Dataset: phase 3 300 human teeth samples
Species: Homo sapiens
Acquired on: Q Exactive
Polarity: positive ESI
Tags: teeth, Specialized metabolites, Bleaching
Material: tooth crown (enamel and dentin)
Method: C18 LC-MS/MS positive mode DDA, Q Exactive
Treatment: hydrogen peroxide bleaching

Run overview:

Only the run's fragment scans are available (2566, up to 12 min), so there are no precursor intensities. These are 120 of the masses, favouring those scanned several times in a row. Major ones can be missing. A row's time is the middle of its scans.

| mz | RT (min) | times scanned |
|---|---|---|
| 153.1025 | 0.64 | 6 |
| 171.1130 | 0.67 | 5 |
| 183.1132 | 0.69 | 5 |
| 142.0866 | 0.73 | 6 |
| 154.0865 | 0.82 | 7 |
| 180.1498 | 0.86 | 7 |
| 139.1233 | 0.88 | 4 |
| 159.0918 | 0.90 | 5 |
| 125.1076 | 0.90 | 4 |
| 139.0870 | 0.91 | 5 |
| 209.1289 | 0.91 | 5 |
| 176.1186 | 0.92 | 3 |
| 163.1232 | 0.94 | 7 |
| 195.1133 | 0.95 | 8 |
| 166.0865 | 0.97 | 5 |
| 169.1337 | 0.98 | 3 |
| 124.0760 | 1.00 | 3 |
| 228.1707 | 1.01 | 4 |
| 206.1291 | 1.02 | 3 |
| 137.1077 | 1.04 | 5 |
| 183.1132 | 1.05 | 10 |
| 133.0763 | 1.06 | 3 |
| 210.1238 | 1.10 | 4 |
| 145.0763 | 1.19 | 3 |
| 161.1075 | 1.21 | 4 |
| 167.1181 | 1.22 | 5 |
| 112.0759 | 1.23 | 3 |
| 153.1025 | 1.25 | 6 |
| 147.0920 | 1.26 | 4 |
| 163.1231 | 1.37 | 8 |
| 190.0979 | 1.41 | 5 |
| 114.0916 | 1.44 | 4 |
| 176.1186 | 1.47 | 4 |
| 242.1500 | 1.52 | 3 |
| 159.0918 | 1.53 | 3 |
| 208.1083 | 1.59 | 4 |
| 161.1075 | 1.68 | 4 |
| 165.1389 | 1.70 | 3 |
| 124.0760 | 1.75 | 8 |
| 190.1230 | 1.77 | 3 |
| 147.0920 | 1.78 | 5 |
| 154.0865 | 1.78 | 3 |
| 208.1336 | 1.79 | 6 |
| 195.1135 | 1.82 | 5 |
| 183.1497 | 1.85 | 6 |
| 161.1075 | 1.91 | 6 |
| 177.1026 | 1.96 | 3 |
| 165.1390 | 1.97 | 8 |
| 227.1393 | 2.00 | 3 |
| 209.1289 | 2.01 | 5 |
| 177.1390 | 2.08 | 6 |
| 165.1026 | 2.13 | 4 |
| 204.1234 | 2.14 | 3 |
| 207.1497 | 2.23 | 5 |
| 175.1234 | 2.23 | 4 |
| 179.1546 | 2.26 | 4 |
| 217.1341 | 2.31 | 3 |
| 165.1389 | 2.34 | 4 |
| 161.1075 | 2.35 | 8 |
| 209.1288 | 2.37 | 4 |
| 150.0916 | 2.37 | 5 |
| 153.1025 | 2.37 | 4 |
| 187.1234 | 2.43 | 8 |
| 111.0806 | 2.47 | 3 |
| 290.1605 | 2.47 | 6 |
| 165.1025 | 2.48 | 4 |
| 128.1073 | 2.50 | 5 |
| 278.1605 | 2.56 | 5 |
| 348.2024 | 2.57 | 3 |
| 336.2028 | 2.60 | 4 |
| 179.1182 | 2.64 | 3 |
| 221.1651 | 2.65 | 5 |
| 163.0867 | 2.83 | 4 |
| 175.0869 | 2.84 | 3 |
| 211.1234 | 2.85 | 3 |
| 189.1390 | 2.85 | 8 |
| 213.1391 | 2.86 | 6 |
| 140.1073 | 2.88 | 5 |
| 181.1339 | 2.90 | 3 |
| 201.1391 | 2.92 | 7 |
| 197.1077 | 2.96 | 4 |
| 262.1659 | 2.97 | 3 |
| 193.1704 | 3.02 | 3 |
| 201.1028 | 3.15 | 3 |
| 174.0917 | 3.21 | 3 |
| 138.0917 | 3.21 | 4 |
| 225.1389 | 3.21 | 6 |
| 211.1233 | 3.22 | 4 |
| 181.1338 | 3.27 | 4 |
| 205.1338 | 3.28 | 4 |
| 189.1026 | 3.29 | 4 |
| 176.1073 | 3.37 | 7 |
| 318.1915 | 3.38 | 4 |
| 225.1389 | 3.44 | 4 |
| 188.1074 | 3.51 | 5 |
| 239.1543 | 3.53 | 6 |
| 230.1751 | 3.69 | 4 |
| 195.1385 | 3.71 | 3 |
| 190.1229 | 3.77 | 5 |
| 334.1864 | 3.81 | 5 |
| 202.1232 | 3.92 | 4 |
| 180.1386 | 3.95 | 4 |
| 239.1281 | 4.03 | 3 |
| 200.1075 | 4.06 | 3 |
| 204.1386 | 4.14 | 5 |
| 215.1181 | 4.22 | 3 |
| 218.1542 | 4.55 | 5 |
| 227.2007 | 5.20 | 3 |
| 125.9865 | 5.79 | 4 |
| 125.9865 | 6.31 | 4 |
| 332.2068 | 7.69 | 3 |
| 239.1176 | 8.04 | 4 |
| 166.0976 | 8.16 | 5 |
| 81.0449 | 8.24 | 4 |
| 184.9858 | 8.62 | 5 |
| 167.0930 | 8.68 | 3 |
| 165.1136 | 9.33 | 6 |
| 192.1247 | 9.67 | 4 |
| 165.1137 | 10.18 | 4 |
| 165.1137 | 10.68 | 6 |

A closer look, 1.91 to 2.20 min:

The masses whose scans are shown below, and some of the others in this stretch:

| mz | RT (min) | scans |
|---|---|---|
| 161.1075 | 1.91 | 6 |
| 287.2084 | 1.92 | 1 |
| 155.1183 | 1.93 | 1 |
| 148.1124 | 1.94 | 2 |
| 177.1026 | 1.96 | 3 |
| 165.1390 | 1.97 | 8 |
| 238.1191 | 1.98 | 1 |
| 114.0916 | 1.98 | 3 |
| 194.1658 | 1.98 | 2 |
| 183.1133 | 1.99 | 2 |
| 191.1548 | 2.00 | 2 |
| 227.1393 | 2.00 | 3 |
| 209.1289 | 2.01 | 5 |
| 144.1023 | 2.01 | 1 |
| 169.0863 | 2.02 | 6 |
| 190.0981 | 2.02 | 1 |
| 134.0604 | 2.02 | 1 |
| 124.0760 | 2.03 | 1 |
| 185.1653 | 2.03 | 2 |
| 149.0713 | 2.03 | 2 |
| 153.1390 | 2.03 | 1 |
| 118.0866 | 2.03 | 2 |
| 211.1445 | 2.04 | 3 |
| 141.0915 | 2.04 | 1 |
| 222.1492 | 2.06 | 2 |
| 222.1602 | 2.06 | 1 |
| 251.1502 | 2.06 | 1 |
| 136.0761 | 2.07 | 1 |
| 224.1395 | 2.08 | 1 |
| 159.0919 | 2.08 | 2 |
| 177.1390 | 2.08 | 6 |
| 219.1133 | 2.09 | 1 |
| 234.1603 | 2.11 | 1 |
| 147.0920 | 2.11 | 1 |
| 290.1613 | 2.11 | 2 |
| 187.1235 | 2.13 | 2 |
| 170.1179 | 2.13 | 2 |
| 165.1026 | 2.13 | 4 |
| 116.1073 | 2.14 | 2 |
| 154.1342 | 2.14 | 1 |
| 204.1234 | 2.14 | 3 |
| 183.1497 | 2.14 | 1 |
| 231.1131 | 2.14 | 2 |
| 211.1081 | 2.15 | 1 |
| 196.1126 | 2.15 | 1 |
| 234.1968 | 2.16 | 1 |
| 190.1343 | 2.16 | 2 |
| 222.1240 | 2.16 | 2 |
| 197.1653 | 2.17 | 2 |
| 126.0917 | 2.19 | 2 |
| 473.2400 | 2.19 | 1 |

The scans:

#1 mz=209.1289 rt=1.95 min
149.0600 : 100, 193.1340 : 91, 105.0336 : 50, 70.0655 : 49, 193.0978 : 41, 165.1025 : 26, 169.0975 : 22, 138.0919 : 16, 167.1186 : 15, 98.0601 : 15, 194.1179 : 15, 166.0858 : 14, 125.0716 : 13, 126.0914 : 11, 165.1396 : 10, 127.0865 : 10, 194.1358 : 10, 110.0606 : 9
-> Ion formula C11H17N2O2+; adduct and structure open. A better scan would help confirm this. Estimated probability 0.94.
Peak formulas, by exact mass:
  193.0978: C10H13N2O2+ loss of CH4
  169.0975: C8H13N2O2+ loss of C3H4
  167.1186: C9H15N2O+ loss of C2H2O
  166.0858: C9H12NO2+ loss of C2H5N
  165.1396: C10H17N2+ loss of CO2
  165.1025: C9H13N2O+ loss of C2H4O
  149.0600: C9H9O2+ loss of C2H8N2
  138.0919: C8H12NO+ loss of C3H5NO
  127.0865: C6H11N2O+ loss of C5H6O
  126.0914: C7H12NO+ loss of C4H5NO
  125.0716: C6H9N2O+ loss of C5H8O
  110.0606: C6H8NO+ loss of C5H9NO
  105.0336: C7H5O+ loss of C4H12N2O
  98.0601: C5H8NO+ loss of C6H9NO
  70.0655: C4H8N+ loss of C7H9NO2

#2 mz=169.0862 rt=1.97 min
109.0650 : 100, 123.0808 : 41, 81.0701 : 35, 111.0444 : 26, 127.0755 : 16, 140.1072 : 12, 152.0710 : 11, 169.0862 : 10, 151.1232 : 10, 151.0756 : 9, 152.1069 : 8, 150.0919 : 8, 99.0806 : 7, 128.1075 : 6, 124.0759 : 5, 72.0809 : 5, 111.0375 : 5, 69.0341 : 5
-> C9H13O3+; most likely C9H12O3 as [M+H]+. No structure assigned. Estimated probability 0.92.
Ranked candidates for C9H12O3 [M+H]+:
  0.22 3-methyl-2-(3-oxobutyl)-2H-furan-5-one, CC(=O)CCC1OC(=O)C=C1C
  0.10 3,5-dimethyl-5-(2-oxopropyl)furan-2-one, CC(=O)CC1(C)C=C(C)C(=O)O1
  0.05 CC(=O)CCC1=C(C)COC1=O (in silico)
  0.63 not listed
Peak formulas, by exact mass:
  169.0862: C9H13O3+ precursor
  151.0756: C9H11O2+ loss of H2O
  127.0755: C7H11O2+ loss of C2H2O
  123.0808: C8H11O+ loss of CH2O2
  111.0444: C6H7O2+ loss of C3H6O
  109.0650: C7H9O+ loss of C2H4O2
  99.0806: C6H11O+ loss of C3H2O2
  81.0701: C6H9+ loss of C3H4O3
  69.0341: C4H5O+ loss of C5H8O2

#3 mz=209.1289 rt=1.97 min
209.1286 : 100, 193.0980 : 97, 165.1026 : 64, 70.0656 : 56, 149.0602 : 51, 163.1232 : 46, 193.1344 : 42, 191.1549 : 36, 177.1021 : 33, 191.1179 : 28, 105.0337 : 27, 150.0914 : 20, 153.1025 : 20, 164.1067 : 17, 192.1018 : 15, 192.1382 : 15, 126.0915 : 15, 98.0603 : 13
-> Ion formula C11H17N2O2+; adduct and structure open. Estimated probability 0.97.
Peak formulas, by exact mass:
  209.1286: C11H17N2O2+ precursor
  193.0980: C10H13N2O2+ loss of CH4
  192.1018: C11H14NO2+ loss of NH3
  191.1179: C11H15N2O+ loss of H2O
  177.1021: C10H13N2O+ loss of CH4O
  165.1026: C9H13N2O+ loss of C2H4O
  164.1067: C10H14NO+ loss of CH3NO
  163.1232: C10H15N2+ loss of CH2O2
  153.1025: C8H13N2O+ loss of C3H4O
  150.0914: C9H12NO+ loss of C2H5NO
  149.0602: C9H9O2+ loss of C2H8N2
  126.0915: C7H12NO+ loss of C4H5NO
  105.0337: C7H5O+ loss of C4H12N2O
  98.0603: C5H8NO+ loss of C6H9NO
  70.0656: C4H8N+ loss of C7H9NO2

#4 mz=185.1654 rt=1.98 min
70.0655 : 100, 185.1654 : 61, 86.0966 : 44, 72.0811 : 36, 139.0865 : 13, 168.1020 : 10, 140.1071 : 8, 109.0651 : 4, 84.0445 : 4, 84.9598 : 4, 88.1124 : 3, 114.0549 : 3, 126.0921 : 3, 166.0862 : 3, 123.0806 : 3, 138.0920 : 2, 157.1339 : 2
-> Ion formula C10H21N2O+; adduct and structure open. Estimated probability 0.97.
Peak formulas, by exact mass:
  185.1654: C10H21N2O+ precursor
  140.1071: C8H14NO+ loss of C2H7N
  86.0966: C5H12N+ loss of C5H9NO
  72.0811: C4H10N+ loss of C6H11NO
  70.0655: C4H8N+ loss of C6H13NO

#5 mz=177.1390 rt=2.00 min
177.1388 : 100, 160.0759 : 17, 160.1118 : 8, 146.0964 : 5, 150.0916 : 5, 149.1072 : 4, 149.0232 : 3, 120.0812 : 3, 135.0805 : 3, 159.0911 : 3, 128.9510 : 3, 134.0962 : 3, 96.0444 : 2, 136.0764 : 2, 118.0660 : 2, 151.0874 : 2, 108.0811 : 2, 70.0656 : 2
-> Tentative composition C11H17N2+.

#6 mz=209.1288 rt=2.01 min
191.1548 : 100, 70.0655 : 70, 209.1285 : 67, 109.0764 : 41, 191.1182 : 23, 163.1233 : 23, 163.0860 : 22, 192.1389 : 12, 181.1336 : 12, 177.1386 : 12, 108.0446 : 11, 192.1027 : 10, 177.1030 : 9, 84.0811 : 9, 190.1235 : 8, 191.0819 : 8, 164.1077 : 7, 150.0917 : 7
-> Ion formula C11H17N2O2+; adduct and structure open. Estimated probability 0.97.
Peak formulas, by exact mass:
  209.1285: C11H17N2O2+ precursor
  192.1027: C11H14NO2+ loss of NH3
  191.1182: C11H15N2O+ loss of H2O
  181.1336: C10H17N2O+ loss of CO
  177.1030: C10H13N2O+ loss of CH4O
  164.1077: C10H14NO+ loss of CH3NO
  163.1233: C10H15N2+ loss of CH2O2
  163.0860: C9H11N2O+ loss of C2H6O
  150.0917: C9H12NO+ loss of C2H5NO
  109.0764: C6H9N2+ loss of C5H8O2
  108.0446: C6H6NO+ loss of C5H11NO
  84.0811: C5H10N+ loss of C6H7NO2
  70.0655: C4H8N+ loss of C7H9NO2

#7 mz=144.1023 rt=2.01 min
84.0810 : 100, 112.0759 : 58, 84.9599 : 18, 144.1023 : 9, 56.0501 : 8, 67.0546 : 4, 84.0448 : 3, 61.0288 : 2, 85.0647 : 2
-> Ion formula C7H14NO2+; adduct and structure open. Estimated probability 0.99.
Peak formulas, by exact mass:
  144.1023: C7H14NO2+ precursor
  112.0759: C6H10NO+ loss of CH4O
  84.0810: C5H10N+ loss of C2H4O2
  67.0546: C5H7+ loss of C2H7NO2
  56.0501: C3H6N+ loss of C4H8O2

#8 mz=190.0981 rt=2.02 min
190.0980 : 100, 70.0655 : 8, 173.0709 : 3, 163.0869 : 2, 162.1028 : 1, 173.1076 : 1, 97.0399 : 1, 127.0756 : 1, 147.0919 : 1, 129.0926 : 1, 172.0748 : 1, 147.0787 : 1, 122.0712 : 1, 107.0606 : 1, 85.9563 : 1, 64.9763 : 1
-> Tentative composition C10H12N3O+. Estimated probability 0.72.
Peak formulas, by exact mass:
  190.0980: C10H12N3O+ precursor
  173.0709: C10H9N2O+ loss of NH3
  163.0869: C9H11N2O+ loss of HCN
  162.1028: C9H12N3+ loss of CO
  147.0919: C9H11N2+ loss of HNCO
  122.0712: C6H8N3+ loss of C4H4O
  107.0606: C6H7N2+ loss of C4H5NO
  97.0399: C4H5N2O+ loss of C6H7N
  70.0655: C4H8N+ loss of C6H4N2O

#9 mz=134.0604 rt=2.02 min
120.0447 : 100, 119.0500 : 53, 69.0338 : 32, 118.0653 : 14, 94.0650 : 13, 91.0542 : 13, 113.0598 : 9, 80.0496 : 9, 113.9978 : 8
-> Ion formula C8H8NO+; adduct and structure open. Estimated probability 0.96.
Peak formulas, by exact mass:
  120.0447: C7H6NO+ loss of CH2
  91.0542: C7H7+ loss of HNCO
  80.0496: C5H6N+ loss of C3H2O
  69.0338: C4H5O+ loss of C4H3N

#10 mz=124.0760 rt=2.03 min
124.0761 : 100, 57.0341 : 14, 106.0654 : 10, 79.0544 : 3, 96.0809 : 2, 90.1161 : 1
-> C7H10NO+; most likely C7H9NO as [M+H]+. No structure assigned. Estimated probability 0.97.
Ranked candidates for C7H9NO [M+H]+:
  0.31 2-Propionylpyrrole, CCC(=O)c1ccc[nH]1
  0.09 4,6-dimethyl-1H-pyridin-2-one, Cc1cc(C)[nH]c(=O)c1
  0.04 3,5-dimethyl-1H-pyridin-2-one, Cc1c[nH]c(=O)c(C)c1
  0.03 3,4-dimethyl-1H-pyridin-2-one, Cc1cc[nH]c(=O)c1C
  0.03 4,5-dimethyl-1H-pyridin-2-one, Cc1c[nH]c(=O)cc1C
  0.50 not listed
Peak formulas, by exact mass:
  124.0761: C7H10NO+ precursor
  106.0654: C7H8N+ loss of H2O
  96.0809: C6H10N+ loss of CO
  79.0544: C6H7+ loss of CH3NO
  57.0341: C3H5O+ loss of C4H5N

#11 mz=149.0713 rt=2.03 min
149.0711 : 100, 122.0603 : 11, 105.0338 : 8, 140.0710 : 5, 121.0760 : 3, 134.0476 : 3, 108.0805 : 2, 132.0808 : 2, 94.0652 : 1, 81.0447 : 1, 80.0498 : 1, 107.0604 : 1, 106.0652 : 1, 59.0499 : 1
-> C8H9N2O+; most likely C8H8N2O as [M+H]+. No structure assigned. Estimated probability 0.84.
Peak formulas, by exact mass:
  149.0711: C8H9N2O+ precursor
  134.0476: C7H6N2O+•
  122.0603: C7H8NO+ loss of HCN
  121.0760: C7H9N2+ loss of CO
  107.0604: C6H7N2+ loss of C2H2O
  106.0652: C7H8N+ loss of HNCO
  105.0338: C7H5O+ loss of CH4N2
  94.0652: C6H8N+ loss of C2HNO
  81.0447: C4H5N2+ loss of C4H4O
  80.0498: C5H6N+ loss of C3H3NO

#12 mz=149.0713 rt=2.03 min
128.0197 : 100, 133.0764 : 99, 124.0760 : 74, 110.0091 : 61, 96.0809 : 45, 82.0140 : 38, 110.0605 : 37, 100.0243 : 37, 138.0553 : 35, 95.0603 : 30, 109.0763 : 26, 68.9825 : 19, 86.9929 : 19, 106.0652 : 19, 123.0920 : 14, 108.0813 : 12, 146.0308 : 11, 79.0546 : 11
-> Ion formula C8H9N2O+; adduct and structure open. A better scan would help confirm this. Some main peaks are unassigned, so the spectrum may be mixed.

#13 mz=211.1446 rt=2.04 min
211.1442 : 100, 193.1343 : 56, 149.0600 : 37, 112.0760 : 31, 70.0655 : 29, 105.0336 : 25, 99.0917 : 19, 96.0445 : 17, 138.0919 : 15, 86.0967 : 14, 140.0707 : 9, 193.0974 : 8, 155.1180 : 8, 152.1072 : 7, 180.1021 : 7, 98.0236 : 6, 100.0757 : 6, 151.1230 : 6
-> C11H19N2O2+; most likely C11H18N2O2 as [M+H]+. No structure assigned. Estimated probability 0.83.
Peak formulas, by exact mass:
  211.1442: C11H19N2O2+ precursor
  193.1343: C11H17N2O+ loss of H2O
  180.1021: C10H14NO2+ loss of CH5N
  155.1180: C8H15N2O+ loss of C3H4O
  152.1072: C9H14NO+ loss of C2H5NO
  151.1230: C9H15N2+ loss of C2H4O2
  140.0707: C7H10NO2+ loss of C4H9N
  138.0919: C8H12NO+ loss of C3H7NO
  112.0760: C6H10NO+ loss of C5H9NO
  105.0336: C7H5O+
  100.0757: C5H10NO+ loss of C6H9NO
  99.0917: C5H11N2+ loss of C6H8O2
  98.0236: C4H4NO2+ loss of C7H15N
  96.0445: C5H6NO+ loss of C6H13NO
  86.0967: C5H12N+ loss of C6H7NO2
  70.0655: C4H8N+ loss of C7H11NO2

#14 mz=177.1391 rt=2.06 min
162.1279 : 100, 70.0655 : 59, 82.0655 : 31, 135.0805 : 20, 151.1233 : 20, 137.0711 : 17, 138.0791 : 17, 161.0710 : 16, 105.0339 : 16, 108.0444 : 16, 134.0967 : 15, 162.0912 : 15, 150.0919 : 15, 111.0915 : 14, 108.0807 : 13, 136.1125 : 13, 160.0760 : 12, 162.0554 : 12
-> Tentative composition C11H17N2+. A better scan would help confirm this.

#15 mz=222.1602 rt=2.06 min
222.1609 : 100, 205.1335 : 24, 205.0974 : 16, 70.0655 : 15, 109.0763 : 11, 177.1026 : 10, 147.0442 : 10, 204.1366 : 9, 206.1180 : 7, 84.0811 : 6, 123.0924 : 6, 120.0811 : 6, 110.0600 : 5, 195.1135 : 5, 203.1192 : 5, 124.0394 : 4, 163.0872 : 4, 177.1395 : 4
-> Ion formula C12H20N3O+; adduct and structure open. Estimated probability 0.91.
Peak formulas, by exact mass:
  222.1609: C12H20N3O+ precursor
  205.1335: C12H17N2O+ loss of NH3
  177.1395: C11H17N2+ loss of CH3NO
  177.1026: C10H13N2O+ loss of C2H7N
  163.0872: C9H11N2O+ loss of C3H9N
  123.0924: C7H11N2+ loss of C5H9NO
  120.0811: C8H10N+ loss of C4H10N2O
  110.0600: C6H8NO+ loss of C6H12N2
  109.0763: C6H9N2+ loss of C6H11NO
  84.0811: C5H10N+ loss of C7H10N2O
  70.0655: C4H8N+ loss of C8H12N2O

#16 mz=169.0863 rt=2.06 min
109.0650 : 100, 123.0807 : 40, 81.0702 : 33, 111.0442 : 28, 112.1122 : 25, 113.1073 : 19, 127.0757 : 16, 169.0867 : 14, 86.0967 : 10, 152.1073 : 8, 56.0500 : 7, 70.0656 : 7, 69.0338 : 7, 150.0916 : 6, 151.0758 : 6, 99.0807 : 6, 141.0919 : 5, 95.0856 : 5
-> C9H13O3+; most likely C9H12O3 as [M+H]+. No structure assigned. Estimated probability 0.92.
Ranked candidates for C9H12O3 [M+H]+:
  0.22 3-methyl-2-(3-oxobutyl)-2H-furan-5-one, CC(=O)CCC1OC(=O)C=C1C
  0.10 3,5-dimethyl-5-(2-oxopropyl)furan-2-one, CC(=O)CC1(C)C=C(C)C(=O)O1
  0.05 CC(=O)CCC1=C(C)COC1=O (in silico)
  0.63 not listed
Peak formulas, by exact mass:
  169.0867: C9H13O3+ precursor
  151.0758: C9H11O2+ loss of H2O
  141.0919: C8H13O2+ loss of CO
  127.0757: C7H11O2+ loss of C2H2O
  123.0807: C8H11O+ loss of CH2O2
  111.0442: C6H7O2+ loss of C3H6O
  109.0650: C7H9O+ loss of C2H4O2
  99.0807: C6H11O+ loss of C3H2O2
  95.0856: C7H11+ loss of C2H2O3
  81.0702: C6H9+ loss of C3H4O3
  69.0338: C4H5O+ loss of C5H8O2

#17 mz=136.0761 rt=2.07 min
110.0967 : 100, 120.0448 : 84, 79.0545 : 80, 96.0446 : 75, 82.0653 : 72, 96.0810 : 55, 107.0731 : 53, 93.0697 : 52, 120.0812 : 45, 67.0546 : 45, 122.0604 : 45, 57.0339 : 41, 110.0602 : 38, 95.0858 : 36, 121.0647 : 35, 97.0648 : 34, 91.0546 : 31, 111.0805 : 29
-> Ion formula C8H10NO+; adduct and structure open. Estimated probability 0.95.
Peak formulas, by exact mass:
  122.0604: C7H8NO+ loss of CH2
  120.0448: C7H6NO+ loss of CH4
  110.0602: C6H8NO+ loss of C2H2
  107.0731: C7H9N+•
  97.0648: C6H9O+ loss of C2HN
  96.0446: C5H6NO+ loss of C3H4
  93.0697: C7H9+ loss of HNCO
  91.0546: C7H7+ loss of CH3NO
  82.0653: C5H8N+ loss of C3H2O
  79.0545: C6H7+ loss of C2H3NO
  67.0546: C5H7+ loss of C3H3NO
  57.0339: C3H5O+ loss of C5H5N

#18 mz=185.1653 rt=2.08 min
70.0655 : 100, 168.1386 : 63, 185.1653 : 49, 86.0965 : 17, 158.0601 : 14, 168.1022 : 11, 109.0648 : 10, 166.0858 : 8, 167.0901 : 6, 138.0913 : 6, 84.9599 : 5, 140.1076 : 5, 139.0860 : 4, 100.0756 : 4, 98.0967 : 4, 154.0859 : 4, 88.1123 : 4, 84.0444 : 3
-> Ion formula C10H21N2O+; adduct and structure open. Estimated probability 0.97.
Peak formulas, by exact mass:
  185.1653: C10H21N2O+ precursor
  168.1386: C10H18NO+ loss of NH3
  140.1076: C8H14NO+ loss of C2H7N
  86.0965: C5H12N+ loss of C5H9NO
  70.0655: C4H8N+ loss of C6H13NO

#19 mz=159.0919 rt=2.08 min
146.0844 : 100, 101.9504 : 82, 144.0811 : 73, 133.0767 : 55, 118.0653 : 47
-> Ion formula C10H11N2+; adduct and structure open. Estimated probability 0.95.
Peak formulas, by exact mass:
  146.0844: C9H10N2+•
  133.0767: C8H9N2+ loss of C2H2
  118.0653: C8H8N+ loss of C2H3N

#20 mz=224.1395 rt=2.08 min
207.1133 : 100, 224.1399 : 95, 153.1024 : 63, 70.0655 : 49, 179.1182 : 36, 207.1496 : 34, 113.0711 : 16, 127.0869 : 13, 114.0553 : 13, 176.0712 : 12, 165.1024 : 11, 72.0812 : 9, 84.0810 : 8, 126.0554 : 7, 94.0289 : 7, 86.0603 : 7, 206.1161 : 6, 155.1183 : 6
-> Ion formula C11H18N3O2+; adduct and structure open. Estimated probability 0.97.
Peak formulas, by exact mass:
  224.1399: C11H18N3O2+ precursor
  207.1133: C11H15N2O2+ loss of NH3
  179.1182: C10H15N2O+ loss of CH3NO
  165.1024: C9H13N2O+ loss of C2H5NO
  155.1183: C8H15N2O+ loss of C3H3NO
  153.1024: C8H13N2O+ loss of C3H5NO
  127.0869: C6H11N2O+ loss of C5H7NO
  126.0554: C6H8NO2+ loss of C5H10N2
  114.0553: C5H8NO2+ loss of C6H10N2
  113.0711: C5H9N2O+ loss of C6H9NO
  94.0289: C5H4NO+ loss of C6H14N2O
  86.0603: C4H8NO+ loss of C7H10N2O
  84.0810: C5H10N+ loss of C6H8N2O2
  72.0812: C4H10N+ loss of C7H8N2O2
  70.0655: C4H8N+ loss of C7H10N2O2

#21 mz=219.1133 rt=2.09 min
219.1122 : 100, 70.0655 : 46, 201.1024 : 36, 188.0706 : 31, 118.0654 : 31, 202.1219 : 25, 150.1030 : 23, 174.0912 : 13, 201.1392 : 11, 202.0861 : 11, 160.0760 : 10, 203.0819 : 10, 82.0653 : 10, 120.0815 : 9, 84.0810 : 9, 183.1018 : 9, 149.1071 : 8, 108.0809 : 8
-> C12H15N2O2+; most likely C12H14N2O2 as [M+H]+. No structure assigned. Estimated probability 0.82.
Peak formulas, by exact mass:
  219.1122: C12H15N2O2+ precursor
  203.0819: C11H11N2O2+ loss of CH4
  202.0861: C12H12NO2+ loss of NH3
  201.1024: C12H13N2O+ loss of H2O
  188.0706: C11H10NO2+ loss of CH5N
  174.0912: C11H12NO+ loss of CH3NO
  160.0760: C10H10NO+ loss of C2H5NO
  149.1071: C9H13N2+ loss of C3H2O2
  120.0815: C8H10N+ loss of C4H5NO2
  118.0654: C8H8N+ loss of C4H7NO2
  108.0809: C7H10N+ loss of C5H5NO2
  84.0810: C5H10N+ loss of C7H5NO2
  82.0653: C5H8N+ loss of C7H7NO2
  70.0655: C4H8N+ loss of C8H7NO2

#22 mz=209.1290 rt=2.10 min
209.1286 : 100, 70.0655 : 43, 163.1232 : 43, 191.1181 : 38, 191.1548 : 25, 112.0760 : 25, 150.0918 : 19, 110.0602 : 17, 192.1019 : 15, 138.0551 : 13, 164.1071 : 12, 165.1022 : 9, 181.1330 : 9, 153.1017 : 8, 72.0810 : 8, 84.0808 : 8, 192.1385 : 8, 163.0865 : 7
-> Ion formula C11H17N2O2+; adduct and structure open. Estimated probability 0.97.
Peak formulas, by exact mass:
  209.1286: C11H17N2O2+ precursor
  192.1019: C11H14NO2+ loss of NH3
  191.1181: C11H15N2O+ loss of H2O
  181.1330: C10H17N2O+ loss of CO
  165.1022: C9H13N2O+ loss of C2H4O
  164.1071: C10H14NO+ loss of CH3NO
  163.1232: C10H15N2+ loss of CH2O2
  163.0865: C9H11N2O+ loss of C2H6O
  153.1017: C8H13N2O+ loss of C3H4O
  150.0918: C9H12NO+ loss of C2H5NO
  138.0551: C7H8NO2+ loss of C4H9N
  112.0760: C6H10NO+ loss of C5H7NO
  110.0602: C6H8NO+ loss of C5H9NO
  84.0808: C5H10N+ loss of C6H7NO2
  72.0810: C4H10N+ loss of C7H7NO2
  70.0655: C4H8N+ loss of C7H9NO2

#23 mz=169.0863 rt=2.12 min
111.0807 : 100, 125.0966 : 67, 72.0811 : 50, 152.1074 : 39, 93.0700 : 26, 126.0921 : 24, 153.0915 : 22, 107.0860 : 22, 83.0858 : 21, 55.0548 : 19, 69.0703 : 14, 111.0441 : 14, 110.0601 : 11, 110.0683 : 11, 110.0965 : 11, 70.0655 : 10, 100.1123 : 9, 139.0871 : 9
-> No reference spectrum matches. No confident formula. Losses from the precursor: CO2 to 125.0966, C3H2O3 to 83.0858. Fragments with one fitting formula: 153.0915 C9H13O2+, 139.0871 C7H11N2O+, 125.0966 C8H13O+, 111.0807 C7H11O+, 111.0441 C6H7O2+, 110.0601 C6H8NO+, 107.0860 C8H11+, 93.0700 C7H9+, 83.0858 C6H11+, 69.0703 C5H9+, 55.0548 C4H7+.

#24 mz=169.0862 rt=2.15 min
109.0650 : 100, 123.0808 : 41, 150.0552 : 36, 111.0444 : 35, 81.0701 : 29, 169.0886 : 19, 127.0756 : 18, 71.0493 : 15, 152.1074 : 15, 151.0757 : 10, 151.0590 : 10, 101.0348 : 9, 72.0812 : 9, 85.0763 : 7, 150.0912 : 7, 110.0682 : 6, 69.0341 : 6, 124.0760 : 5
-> C9H13O3+; most likely C9H12O3 as [M+H]+. No structure assigned. Estimated probability 0.91.
Ranked candidates for C9H12O3 [M+H]+:
  0.21 3-methyl-2-(3-oxobutyl)-2H-furan-5-one, CC(=O)CCC1OC(=O)C=C1C
  0.10 3,5-dimethyl-5-(2-oxopropyl)furan-2-one, CC(=O)CC1(C)C=C(C)C(=O)O1
  0.05 CC(=O)CCC1=C(C)COC1=O (in silico)
  0.64 not listed
Peak formulas, by exact mass:
  151.0757: C9H11O2+ loss of H2O
  127.0756: C7H11O2+ loss of C2H2O
  123.0808: C8H11O+ loss of CH2O2
  111.0444: C6H7O2+ loss of C3H6O
  109.0650: C7H9O+ loss of C2H4O2
  81.0701: C6H9+ loss of C3H4O3
  71.0493: C4H7O+ loss of C5H6O2
  69.0341: C4H5O+ loss of C5H8O2

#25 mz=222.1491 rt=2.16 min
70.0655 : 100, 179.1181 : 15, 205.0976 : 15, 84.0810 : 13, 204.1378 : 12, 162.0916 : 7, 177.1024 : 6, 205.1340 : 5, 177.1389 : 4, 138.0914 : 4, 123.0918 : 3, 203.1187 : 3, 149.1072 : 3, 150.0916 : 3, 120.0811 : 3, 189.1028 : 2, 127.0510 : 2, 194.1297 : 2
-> Ion formula C13H20NO2+; adduct and structure open. Estimated probability 0.99.
Peak formulas, by exact mass:
  204.1378: C13H18NO+ loss of H2O
  162.0916: C10H12NO+ loss of C3H8O
  84.0810: C5H10N+ loss of C8H10O2
  70.0655: C4H8N+ loss of C9H12O2

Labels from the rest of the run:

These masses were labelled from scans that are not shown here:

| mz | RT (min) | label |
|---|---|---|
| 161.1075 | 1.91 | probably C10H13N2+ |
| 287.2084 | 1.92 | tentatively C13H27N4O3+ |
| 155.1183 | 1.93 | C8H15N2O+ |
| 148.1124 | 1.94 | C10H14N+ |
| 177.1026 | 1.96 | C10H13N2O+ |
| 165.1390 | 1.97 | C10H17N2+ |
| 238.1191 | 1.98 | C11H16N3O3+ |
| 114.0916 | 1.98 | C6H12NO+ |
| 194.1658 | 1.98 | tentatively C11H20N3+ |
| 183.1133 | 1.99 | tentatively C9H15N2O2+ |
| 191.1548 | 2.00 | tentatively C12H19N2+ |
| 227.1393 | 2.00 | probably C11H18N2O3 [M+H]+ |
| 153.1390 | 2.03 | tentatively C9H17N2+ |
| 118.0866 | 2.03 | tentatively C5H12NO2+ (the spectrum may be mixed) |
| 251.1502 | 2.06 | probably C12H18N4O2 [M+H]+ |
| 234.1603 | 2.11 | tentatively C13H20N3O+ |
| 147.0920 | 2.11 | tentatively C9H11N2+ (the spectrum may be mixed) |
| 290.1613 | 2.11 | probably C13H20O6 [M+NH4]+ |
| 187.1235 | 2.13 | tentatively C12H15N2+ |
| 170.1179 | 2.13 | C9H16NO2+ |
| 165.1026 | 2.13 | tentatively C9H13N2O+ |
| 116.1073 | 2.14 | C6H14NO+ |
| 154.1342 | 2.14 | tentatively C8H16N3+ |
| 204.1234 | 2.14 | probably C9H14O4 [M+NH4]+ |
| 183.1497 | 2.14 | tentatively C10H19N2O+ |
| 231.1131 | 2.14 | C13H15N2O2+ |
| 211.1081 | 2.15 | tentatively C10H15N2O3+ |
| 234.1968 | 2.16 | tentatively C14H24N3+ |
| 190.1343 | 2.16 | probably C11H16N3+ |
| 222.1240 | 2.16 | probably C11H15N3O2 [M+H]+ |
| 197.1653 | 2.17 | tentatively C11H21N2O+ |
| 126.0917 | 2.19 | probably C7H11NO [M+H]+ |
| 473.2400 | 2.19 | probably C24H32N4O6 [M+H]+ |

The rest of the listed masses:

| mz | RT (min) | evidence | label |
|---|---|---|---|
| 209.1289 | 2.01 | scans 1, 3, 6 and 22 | probably C11H17N2O2+ |
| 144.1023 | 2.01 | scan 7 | C7H14NO2+ |
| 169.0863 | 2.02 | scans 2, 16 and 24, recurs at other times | probably C9H12O3 [M+H]+ (perhaps background, or a peak's tail) |
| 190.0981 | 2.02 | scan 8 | tentatively C10H12N3O+ |
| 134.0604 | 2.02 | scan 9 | C8H8NO+ |
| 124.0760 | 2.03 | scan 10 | probably C7H9NO [M+H]+ |
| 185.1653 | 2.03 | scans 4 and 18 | C10H21N2O+ |
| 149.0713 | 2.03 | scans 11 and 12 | probably C8H8N2O [M+H]+ |
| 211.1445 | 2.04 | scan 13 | probably C11H18N2O2 [M+H]+ |
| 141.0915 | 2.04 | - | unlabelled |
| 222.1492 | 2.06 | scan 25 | C13H20NO2+ |
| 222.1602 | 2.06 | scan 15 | C12H20N3O+ |
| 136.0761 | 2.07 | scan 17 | C8H10NO+ |
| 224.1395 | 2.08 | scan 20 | C11H18N3O2+ |
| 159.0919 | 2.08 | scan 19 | C10H11N2+ |
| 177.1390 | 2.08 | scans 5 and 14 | tentatively C11H17N2+ |
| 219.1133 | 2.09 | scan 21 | probably C12H14N2O2 [M+H]+ |
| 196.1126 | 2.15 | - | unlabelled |